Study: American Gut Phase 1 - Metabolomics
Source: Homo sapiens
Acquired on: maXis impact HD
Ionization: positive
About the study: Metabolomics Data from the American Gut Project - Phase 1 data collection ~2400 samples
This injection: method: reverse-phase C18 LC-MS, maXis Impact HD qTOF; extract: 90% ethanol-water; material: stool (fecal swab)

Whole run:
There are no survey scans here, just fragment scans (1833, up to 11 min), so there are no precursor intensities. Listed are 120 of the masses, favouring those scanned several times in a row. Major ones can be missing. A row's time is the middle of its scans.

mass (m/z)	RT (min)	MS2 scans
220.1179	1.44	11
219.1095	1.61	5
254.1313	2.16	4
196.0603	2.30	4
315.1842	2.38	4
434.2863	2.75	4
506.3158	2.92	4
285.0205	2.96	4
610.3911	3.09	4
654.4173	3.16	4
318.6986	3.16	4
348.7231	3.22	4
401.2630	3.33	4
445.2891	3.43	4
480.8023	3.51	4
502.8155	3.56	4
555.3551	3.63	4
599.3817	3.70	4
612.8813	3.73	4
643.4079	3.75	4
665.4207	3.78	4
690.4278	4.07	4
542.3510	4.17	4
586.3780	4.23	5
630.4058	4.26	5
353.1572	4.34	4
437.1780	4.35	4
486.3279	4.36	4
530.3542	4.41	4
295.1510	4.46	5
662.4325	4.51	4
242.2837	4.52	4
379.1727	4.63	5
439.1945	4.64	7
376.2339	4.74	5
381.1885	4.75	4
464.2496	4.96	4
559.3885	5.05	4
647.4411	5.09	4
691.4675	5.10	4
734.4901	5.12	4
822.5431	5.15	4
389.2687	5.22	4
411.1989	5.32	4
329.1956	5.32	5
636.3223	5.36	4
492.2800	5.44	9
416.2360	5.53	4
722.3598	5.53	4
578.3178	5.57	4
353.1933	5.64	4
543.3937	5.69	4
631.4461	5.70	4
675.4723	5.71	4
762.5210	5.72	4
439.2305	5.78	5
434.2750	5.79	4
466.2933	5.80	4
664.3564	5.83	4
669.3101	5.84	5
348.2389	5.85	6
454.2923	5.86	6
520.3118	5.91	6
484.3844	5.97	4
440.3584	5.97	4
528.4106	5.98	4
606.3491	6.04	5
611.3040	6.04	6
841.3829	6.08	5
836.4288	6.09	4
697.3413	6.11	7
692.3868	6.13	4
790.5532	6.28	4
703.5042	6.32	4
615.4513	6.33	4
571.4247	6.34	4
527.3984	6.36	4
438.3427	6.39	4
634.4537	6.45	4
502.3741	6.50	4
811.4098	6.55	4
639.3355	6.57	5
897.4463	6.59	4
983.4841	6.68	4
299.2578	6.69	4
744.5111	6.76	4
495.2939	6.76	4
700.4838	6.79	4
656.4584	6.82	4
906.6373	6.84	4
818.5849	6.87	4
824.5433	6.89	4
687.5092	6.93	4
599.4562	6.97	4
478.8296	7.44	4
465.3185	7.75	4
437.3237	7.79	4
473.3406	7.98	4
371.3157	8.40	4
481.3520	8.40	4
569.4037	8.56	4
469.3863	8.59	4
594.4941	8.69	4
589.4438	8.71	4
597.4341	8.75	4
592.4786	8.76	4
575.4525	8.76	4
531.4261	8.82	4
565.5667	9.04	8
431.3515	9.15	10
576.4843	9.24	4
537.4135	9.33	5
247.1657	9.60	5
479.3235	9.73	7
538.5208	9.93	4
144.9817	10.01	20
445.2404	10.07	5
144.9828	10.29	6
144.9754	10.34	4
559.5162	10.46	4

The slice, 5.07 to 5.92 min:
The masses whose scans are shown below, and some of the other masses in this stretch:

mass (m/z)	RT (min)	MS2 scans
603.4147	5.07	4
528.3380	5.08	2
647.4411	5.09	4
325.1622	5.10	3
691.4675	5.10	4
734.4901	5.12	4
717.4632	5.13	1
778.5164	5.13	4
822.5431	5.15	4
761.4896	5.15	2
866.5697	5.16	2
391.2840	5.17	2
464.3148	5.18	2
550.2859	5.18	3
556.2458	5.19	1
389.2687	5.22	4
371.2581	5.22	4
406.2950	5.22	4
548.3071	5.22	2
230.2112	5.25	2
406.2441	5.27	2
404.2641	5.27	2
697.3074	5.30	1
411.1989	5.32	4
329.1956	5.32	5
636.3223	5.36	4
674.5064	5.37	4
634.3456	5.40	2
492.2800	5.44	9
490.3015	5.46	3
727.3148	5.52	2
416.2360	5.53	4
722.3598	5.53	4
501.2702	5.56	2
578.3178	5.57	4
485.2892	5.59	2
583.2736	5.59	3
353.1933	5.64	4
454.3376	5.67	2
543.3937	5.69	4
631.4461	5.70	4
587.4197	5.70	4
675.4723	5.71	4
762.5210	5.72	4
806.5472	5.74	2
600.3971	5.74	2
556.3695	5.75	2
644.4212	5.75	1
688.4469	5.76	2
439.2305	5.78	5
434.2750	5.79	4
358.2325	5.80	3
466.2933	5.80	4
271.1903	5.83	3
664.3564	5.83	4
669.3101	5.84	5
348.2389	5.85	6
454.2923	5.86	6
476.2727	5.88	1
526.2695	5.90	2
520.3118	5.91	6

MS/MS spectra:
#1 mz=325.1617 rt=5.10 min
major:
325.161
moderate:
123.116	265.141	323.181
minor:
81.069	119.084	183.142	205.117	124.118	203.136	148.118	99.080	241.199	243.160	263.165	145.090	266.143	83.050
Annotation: Tentative composition C15H26NaO6+. A better scan would help confirm this.
Annotated peaks:
m/z 325.161 C15H26NaO6+ (precursor)
m/z 265.141 C13H22NaO4+ loss of C2H4O2
m/z 243.160 C13H23O4+ loss of C2H3NaO2
m/z 123.116 C9H15+
m/z 119.084 C9H11+
m/z 99.080 C6H11O+
m/z 81.069 C6H9+

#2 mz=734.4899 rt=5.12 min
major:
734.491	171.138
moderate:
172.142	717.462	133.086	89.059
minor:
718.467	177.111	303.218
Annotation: [M+NH4]+ of C34H68O15, probably CCCCCCCC(=O)OCCOCCOCCOCCOCCOCCOCCOCCOCCOCCOCCOCCOCCO. Likely class: Fatty Acyls.
Ranked candidates for C34H68O15 [M+NH4]+:
CCCCCCCC(=O)OCCOCCOCCOCCOCCOCCOCCOCCOCCOCCOCCOCCOCCO, p=74%
CCCCC(CC)C(=O)OCCOCCOCCOCCOCCOCCOCCOCCOCCOCCOCCOCCOCCO, p=4%
something else, p=22%
Annotated peaks:
m/z 734.491 C34H72NO15+ (precursor)
m/z 717.462 C34H69O15+ loss of NH3
m/z 171.138 C10H19O2+ (*CCOC(=O)CCCCCCC)
m/z 89.059 C4H9O2+ (*CCOCCO)

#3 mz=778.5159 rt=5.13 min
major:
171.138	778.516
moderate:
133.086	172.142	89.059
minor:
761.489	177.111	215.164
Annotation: [M+NH4]+ of C36H72O16, probably CCCCCCCC(=O)OCCOCCOCCOCCOCCOCCOCCOCCOCCOCCOCCOCCOCCOCCO. Likely class: Fatty Acyls.
Ranked candidates for C36H72O16 [M+NH4]+:
CCCCCCCC(=O)OCCOCCOCCOCCOCCOCCOCCOCCOCCOCCOCCOCCOCCOCCO, p=72%
CCCCC(CC)C(=O)OCCOCCOCCOCCOCCOCCOCCOCCOCCOCCOCCOCCOCCOCCO, p=4%
something else, p=24%
Annotated peaks:
m/z 778.516 C36H76NO16+ (precursor)
m/z 761.489 C36H73O16+ loss of NH3
m/z 171.138 C10H19O2+ (*CCOC(=O)CCCCCCC)
m/z 89.059 C4H9O2+ (*CCOCCO)

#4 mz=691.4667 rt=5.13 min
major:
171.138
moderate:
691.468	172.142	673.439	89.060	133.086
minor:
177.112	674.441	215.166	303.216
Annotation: Tentative composition C32H68NO14+. The selected precursor is its M+1 isotope peak.

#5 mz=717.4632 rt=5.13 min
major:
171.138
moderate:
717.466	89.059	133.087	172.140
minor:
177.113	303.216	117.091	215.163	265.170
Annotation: Appears at about the same time as scan 2, and the two masses fit one molecule, C34H68O15, as [M+NH4]+ there and [M+H]+ here. [M+H]+ of C34H68O15, probably CCCCCCCC(=O)OCCOCCOCCOCCOCCOCCOCCOCCOCCOCCOCCOCCOCCO. Likely class: Fatty Acyls.
Ranked candidates for C34H68O15 [M+H]+:
CCCCCCCC(=O)OCCOCCOCCOCCOCCOCCOCCOCCOCCOCCOCCOCCOCCO, p=74%
something else, p=26%
Annotated peaks:
m/z 717.466 C34H69O15+ (precursor)
m/z 171.138 C10H19O2+ (*CCOC(=O)CCCCCCC)
m/z 89.059 C4H9O2+ (*CCOCCO)

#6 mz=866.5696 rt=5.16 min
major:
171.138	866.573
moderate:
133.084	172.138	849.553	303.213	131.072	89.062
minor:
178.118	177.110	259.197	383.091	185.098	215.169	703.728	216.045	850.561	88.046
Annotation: [M+NH4]+ of C40H80O18; best candidate, uncertain: CCCCCCCC(=O)OCCOCCOCCOCCOCCOCCOCCOCCOCCOCCOCCOCCOCCOCCOCCOCCO. Likely class: Fatty Acyls. A better scan would help confirm this.
Ranked candidates for C40H80O18 [M+NH4]+:
CCCCCCCC(=O)OCCOCCOCCOCCOCCOCCOCCOCCOCCOCCOCCOCCOCCOCCOCCOCCO, p=67%
something else, p=33%
Annotated peaks:
m/z 866.573 C40H84NO18+ (precursor)
m/z 171.138 C10H19O2+

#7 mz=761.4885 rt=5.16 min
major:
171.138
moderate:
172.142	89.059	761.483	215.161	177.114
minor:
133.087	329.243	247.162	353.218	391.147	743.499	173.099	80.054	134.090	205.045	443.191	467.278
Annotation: Comes out with scan 3, and the two masses fit one molecule, C36H72O16, as [M+NH4]+ there and [M+H]+ here. So this ion is probably C36H73O16+.
Ranked candidates for C36H72O16 [M+H]+:
CCCCC(CC)C(=O)OCCOCCOCCOCCOCCOCCOCCOCCOCCOCCOCCOCCOCCOCCO, p=11%
CCCCCCCC(=O)OCCOCCOCCOCCOCCOCCOCCOCCOCCOCCOCCOCCOCCOCCO, p=8%
something else, p=81%
Annotated peaks:
m/z 761.483 C36H73O16+ (precursor)
m/z 171.138 C10H19O2+
m/z 89.059 C4H9O2+

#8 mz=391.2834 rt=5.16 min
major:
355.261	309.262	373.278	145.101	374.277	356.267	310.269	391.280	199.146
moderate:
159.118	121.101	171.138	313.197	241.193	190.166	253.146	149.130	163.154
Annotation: Losses from the precursor: 2 H2O to 355.261. Small ions: 171.138 C10H19O2+, 145.101 C11H13+, 121.101 C9H13+.

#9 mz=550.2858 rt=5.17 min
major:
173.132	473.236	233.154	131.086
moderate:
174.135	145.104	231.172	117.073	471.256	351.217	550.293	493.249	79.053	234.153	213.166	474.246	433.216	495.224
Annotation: Tentative composition C25H44NO12+. A better scan would help confirm this.
Annotated peaks:
m/z 493.249 C22H39NO11+•
m/z 473.236 C23H37O10+ loss of C2H7NO2
m/z 471.256 C24H39O9+ loss of CH5NO3
m/z 351.217 C20H31O5+
m/z 233.154 C15H21O2+
m/z 173.132 C13H17+
m/z 131.086 C10H11+

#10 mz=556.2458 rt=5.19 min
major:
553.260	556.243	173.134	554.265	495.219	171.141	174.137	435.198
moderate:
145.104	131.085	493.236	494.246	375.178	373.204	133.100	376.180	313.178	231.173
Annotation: Tentative composition C25H40NaO12+. The selected precursor is its M+1 isotope peak.

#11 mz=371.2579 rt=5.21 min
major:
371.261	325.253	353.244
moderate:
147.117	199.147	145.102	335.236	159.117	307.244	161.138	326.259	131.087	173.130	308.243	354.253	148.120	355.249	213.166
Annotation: Losses from the precursor: 2 H2O to 335.236, CH2O2 to 325.253. Small ions: 159.117 C12H15+, 147.117 C11H15+.

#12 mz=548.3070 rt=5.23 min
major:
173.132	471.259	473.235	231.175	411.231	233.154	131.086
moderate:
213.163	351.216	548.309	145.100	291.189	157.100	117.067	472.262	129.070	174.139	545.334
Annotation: Tentative composition C26H46NO11+. A better scan would help confirm this.
Annotated peaks:
m/z 548.309 C26H46NO11+ (precursor)
m/z 473.235 C23H37O10+ loss of C3H9NO
m/z 471.259 C24H39O9+ loss of C2H7NO2
m/z 351.216 C20H31O5+
m/z 233.154 C15H21O2+
m/z 231.175 C16H23O+
m/z 213.163 C16H21+
m/z 174.139 C13H18+•
m/z 173.132 C13H17+
m/z 131.086 C10H11+
m/z 129.070 C10H9+

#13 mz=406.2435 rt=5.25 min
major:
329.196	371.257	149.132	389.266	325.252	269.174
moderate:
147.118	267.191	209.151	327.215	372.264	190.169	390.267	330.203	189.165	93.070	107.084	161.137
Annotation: Ion C19H36NO8+, likely [M+NH4]+ of C19H32O8; structure open.

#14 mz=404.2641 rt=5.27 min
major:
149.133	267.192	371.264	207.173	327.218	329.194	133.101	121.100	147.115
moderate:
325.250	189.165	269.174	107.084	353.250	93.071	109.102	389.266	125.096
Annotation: Ion C20H38NO7+, likely [M+NH4]+ of C20H34O7; structure open. A better scan would help confirm this.
Annotated peaks:
m/z 329.194 C17H29O6+ loss of C3H9NO
m/z 327.218 C18H31O5+ loss of C2H7NO2
m/z 269.174 C15H25O4+
m/z 207.173 C14H23O+
m/z 149.133 C11H17+
m/z 125.096 C8H13O+
m/z 121.100 C9H13+
m/z 109.102 C8H13+

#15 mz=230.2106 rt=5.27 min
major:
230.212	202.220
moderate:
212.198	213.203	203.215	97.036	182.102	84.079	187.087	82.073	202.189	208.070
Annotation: Composition C13H28NO2+; not identified further. A better scan would help confirm this.

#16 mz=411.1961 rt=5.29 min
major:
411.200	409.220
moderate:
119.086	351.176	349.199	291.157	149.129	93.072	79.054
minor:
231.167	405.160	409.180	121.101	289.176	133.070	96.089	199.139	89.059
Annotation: Comes out with scan 13, and together they fit one molecule, C19H32O8, as [M+NH4]+ there and [M+Na]+ here. The ion is then C19H32NaO8+.
Annotated peaks:
m/z 411.200 C19H32NaO8+ (precursor)
m/z 351.176 C17H28NaO6+ loss of C2H4O2
m/z 349.199 C18H30NaO5+ loss of CH2O3
m/z 289.176 C16H26NaO3+
m/z 121.101 C9H13+
m/z 119.086 C9H11+
m/z 89.059 C4H9O2+
m/z 79.054 C6H7+

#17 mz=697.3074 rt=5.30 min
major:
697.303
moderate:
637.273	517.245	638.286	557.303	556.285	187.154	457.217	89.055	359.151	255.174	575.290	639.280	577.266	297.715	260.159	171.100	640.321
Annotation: Tentative composition C32H50NaO15+. A better scan would help confirm this.

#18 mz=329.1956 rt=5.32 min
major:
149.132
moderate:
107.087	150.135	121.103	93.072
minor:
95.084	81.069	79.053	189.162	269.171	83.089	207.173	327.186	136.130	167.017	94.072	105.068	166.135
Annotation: Ion C17H29O6+, likely [M+H]+ of C17H28O6; structure open. A better scan would help confirm this.
Annotated peaks:
m/z 149.132 C11H17+
m/z 81.069 C6H9+

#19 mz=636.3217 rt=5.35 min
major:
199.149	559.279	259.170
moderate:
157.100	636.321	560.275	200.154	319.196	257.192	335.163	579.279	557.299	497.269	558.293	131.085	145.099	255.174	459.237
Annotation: Small ions: 157.100 C12H13+, 131.085 C10H11+.

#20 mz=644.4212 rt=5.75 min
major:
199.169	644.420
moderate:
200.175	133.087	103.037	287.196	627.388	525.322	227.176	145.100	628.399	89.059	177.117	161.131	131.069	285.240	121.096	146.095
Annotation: Tentative composition C30H62NO13+. A better scan would help confirm this.
Annotated peaks:
m/z 644.420 C30H62NO13+ (precursor)
m/z 285.240 C17H33O3+
m/z 199.169 C12H23O2+
m/z 145.100 C11H13+
m/z 89.059 C4H9O2+

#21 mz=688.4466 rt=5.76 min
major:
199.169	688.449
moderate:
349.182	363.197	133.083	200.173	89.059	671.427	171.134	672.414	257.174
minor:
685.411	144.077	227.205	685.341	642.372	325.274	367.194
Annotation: Tentative composition C32H66NO14+. A better scan would help confirm this.
Annotated peaks:
m/z 688.449 C32H66NO14+ (precursor)
m/z 672.414 C31H62NO14+ loss of CH4
m/z 367.194 C16H31O9+
m/z 325.274 C20H37O3+
m/z 257.174 C14H25O4+
m/z 199.169 C12H23O2+
m/z 89.059 C4H9O2+

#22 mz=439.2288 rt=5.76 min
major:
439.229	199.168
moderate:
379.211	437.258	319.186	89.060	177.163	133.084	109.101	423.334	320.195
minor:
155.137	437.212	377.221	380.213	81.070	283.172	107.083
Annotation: Ion C21H36NaO8+, likely [M+Na]+ of C21H36O8; structure open. Likely class: Carboxylic acids and derivatives.
Ranked candidates for C21H36O8 [M+Na]+:
[(2S,3S,4R)-2,3,4-triacetyloxytridecyl] acetate, CCCCCCCCCC(OC(C)=O)C(OC(C)=O)C(COC(C)=O)OC(C)=O, p=16%
[7-acetyloxy-4,4-bis(3-acetyloxypropyl)heptyl] acetate, CC(=O)OCCCC(CCCOC(C)=O)(CCCOC(C)=O)CCCOC(C)=O, p=9%
something else, p=75%
Annotated peaks:
m/z 439.229 C21H36NaO8+ (precursor)
m/z 379.211 C21H31O6+
m/z 319.186 C17H28NaO4+
m/z 199.168 C12H23O2+
m/z 177.163 C13H21+
m/z 109.101 C8H13+
m/z 89.060 C4H9O2+
m/z 81.070 C6H9+

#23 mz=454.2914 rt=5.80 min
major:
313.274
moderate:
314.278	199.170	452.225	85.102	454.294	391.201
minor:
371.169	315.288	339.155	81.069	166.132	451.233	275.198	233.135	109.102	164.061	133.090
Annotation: lysophosphatidylethanolamine; LPE 16:0; C21H44NO7P; [M+H]+. The spectrum gives chain length, not branching or attachment site.
Annotated peaks:
m/z 454.294 C21H45NO7P+ (precursor)
m/z 313.274 C19H37O3+
m/z 199.170 C12H23O2+
m/z 85.102 C6H13+

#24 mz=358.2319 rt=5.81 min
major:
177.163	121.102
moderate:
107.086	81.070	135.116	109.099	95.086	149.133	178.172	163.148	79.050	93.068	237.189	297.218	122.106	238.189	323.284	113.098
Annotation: Small ions: 163.148 C12H19+, 135.116 C10H15+, 121.102 C9H13+, 107.086 C8H11+, 95.086 C7H11+, 81.070 C6H9+.

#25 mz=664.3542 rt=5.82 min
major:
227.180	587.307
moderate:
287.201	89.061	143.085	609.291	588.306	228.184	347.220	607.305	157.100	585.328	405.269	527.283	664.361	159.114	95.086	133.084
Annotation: Tentative composition C31H54NO14+. Another ion of the same compound would help confirm this.
Annotated peaks:
m/z 587.307 C29H47O12+ loss of C2H7NO2
m/z 585.328 C30H49O11+ loss of CH5NO3
m/z 527.283 C27H43O10+
m/z 347.220 C21H31O4+
m/z 287.201 C19H27O2+
m/z 227.180 C17H23+
m/z 157.100 C12H13+
m/z 143.085 C11H11+
m/z 95.086 C7H11+

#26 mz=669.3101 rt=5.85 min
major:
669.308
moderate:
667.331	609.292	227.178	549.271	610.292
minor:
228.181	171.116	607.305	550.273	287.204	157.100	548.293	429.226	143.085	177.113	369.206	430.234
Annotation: Tentative composition C31H50NaO14+.
Annotated peaks:
m/z 669.308 C31H50NaO14+ (precursor)
m/z 610.292 C29H47NaO12+•
m/z 609.292 C31H45O12+
m/z 607.305 C30H48NaO11+ loss of CH2O3
m/z 549.271 C29H41O10+
m/z 548.293 C28H45NaO9+•
m/z 430.234 C23H35NaO6+•
m/z 429.226 C23H34NaO6+
m/z 227.178 C17H23+
m/z 171.116 C13H15+
m/z 143.085 C11H11+

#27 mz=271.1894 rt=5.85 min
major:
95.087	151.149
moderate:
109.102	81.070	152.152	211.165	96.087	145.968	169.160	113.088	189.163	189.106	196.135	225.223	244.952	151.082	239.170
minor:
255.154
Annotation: Tentative composition C15H27O4+. A better scan would help confirm this.

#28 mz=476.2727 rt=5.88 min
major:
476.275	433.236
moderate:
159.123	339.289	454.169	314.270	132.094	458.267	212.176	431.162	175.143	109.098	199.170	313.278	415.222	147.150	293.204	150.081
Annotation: Comes out with scan 23, and together they fit one molecule, C21H44NO7P, as [M+H]+ there and [M+Na]+ here. The ion is then C21H44NNaO7P+.

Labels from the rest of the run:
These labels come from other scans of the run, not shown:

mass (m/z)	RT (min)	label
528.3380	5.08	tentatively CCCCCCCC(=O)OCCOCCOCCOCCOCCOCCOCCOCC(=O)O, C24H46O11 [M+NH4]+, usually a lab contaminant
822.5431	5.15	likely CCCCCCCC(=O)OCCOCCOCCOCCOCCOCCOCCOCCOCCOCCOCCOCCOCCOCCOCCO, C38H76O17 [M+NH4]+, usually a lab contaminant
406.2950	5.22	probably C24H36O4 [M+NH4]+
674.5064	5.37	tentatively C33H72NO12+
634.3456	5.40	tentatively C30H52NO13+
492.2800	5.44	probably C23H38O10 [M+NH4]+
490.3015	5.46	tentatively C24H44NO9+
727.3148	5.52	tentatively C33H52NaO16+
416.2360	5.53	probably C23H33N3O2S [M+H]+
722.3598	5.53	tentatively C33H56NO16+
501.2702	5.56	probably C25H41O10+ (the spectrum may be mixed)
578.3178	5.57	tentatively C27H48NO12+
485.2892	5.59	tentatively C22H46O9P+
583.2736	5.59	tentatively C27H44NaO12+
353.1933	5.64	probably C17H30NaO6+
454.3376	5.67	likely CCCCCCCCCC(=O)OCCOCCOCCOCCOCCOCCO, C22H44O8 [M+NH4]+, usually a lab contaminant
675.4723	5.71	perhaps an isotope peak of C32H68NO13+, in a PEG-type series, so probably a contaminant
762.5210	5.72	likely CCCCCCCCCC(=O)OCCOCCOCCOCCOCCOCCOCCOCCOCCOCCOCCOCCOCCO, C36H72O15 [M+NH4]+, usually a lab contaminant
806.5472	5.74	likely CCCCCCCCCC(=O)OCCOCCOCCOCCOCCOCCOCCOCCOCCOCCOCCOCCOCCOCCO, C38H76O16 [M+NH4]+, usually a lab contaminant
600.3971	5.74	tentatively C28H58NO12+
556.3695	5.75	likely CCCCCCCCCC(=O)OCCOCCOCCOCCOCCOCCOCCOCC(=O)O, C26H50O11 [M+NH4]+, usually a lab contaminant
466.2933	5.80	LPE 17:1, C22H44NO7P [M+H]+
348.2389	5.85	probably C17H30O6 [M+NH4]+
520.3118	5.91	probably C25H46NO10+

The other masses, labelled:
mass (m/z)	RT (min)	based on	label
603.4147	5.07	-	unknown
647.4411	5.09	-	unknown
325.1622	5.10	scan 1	tentatively C15H26NaO6+
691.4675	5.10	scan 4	perhaps an isotope peak of C32H68NO14+
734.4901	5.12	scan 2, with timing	probably [M+NH4]+ of the molecule that gives 717.4632 (C34H68O15), usually a lab contaminant
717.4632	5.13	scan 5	likely CCCCCCCC(=O)OCCOCCOCCOCCOCCOCCOCCOCCOCCOCCOCCOCCOCCO, C34H68O15 [M+H]+, usually a lab contaminant
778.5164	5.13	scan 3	likely CCCCCCCC(=O)OCCOCCOCCOCCOCCOCCOCCOCCOCCOCCOCCOCCOCCOCCO, C36H72O16 [M+NH4]+, usually a lab contaminant
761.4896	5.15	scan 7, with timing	probably [M+H]+ of the molecule that gives 778.5164 (C36H72O16), usually a lab contaminant
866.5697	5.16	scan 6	tentatively CCCCCCCC(=O)OCCOCCOCCOCCOCCOCCOCCOCCOCCOCCOCCOCCOCCOCCOCCOCCO, C40H80O18 [M+NH4]+, usually a lab contaminant
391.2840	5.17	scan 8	unknown
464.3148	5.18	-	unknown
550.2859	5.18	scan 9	tentatively C25H44NO12+
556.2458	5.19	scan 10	perhaps an isotope peak of C25H40NaO12+
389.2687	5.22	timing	probably [M+H]+ of the molecule that gives 406.2950 (C24H36O4)
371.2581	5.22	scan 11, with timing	probably [M+H-H2O]+ of the molecule that gives 406.2950 (C24H36O4)
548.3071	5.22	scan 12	tentatively C26H46NO11+
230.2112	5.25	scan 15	probably C13H28NO2+
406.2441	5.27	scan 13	probably C19H32O8 [M+NH4]+
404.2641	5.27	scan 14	probably C20H34O7 [M+NH4]+
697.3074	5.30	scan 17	tentatively C32H50NaO15+
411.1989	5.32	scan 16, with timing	probably [M+Na]+ of the molecule that gives 406.2441 (C19H32O8)
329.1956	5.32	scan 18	probably C17H28O6 [M+H]+
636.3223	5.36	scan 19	unknown
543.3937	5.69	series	probably a PEG-type polymer or detergent, in a series 44.026 Da apart in neutral mass
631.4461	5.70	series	probably a PEG-type polymer or detergent, in a series 44.026 Da apart in neutral mass
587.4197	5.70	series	probably a PEG-type polymer or detergent, in a series 44.026 Da apart in neutral mass
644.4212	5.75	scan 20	tentatively C30H62NO13+
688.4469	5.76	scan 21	tentatively C32H66NO14+
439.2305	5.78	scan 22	probably C21H36O8 [M+Na]+
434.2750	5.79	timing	probably [M+NH4]+ of the molecule that gives 439.2305 (C21H36O8)
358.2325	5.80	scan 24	unknown
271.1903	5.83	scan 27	tentatively C15H27O4+
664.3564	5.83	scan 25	tentatively C31H54NO14+
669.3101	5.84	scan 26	tentatively C31H50NaO14+
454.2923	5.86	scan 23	LPE 16:0, C21H44NO7P [M+H]+
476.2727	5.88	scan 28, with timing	probably [M+Na]+ of the molecule that gives 454.2923 (LPE 16:0)
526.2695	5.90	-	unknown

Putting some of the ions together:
- At 5.13 min, 2 masses probably come from one molecule, likely CCCCCCCC(=O)OCCOCCOCCOCCOCCOCCOCCOCCOCCOCCOCCOCCOCCO (C34H68O15), usually a lab contaminant: 717.4632 [M+H]+ and 734.4901 [M+NH4]+.
- At 5.13 min, 2 masses probably come from one molecule, likely CCCCCCCC(=O)OCCOCCOCCOCCOCCOCCOCCOCCOCCOCCOCCOCCOCCOCCO (C36H72O16), usually a lab contaminant: 778.5164 [M+NH4]+ and 761.4896 [M+H]+.
- At 5.22 min, 3 masses probably come from one molecule, C24H36O4: 406.2950 [M+NH4]+, 389.2687 [M+H]+ and 371.2581 [M+H-H2O]+.
- At 5.27 min, 2 masses probably come from one molecule, C19H32O8: 406.2441 [M+NH4]+ and 411.1989 [M+Na]+.
- At 5.78 min, 2 masses probably come from one molecule, C21H36O8: 439.2305 [M+Na]+ and 434.2750 [M+NH4]+.
- At 5.86 min, 2 masses probably come from one molecule, LPE 16:0 (C21H44NO7P): 454.2923 [M+H]+ and 476.2727 [M+Na]+.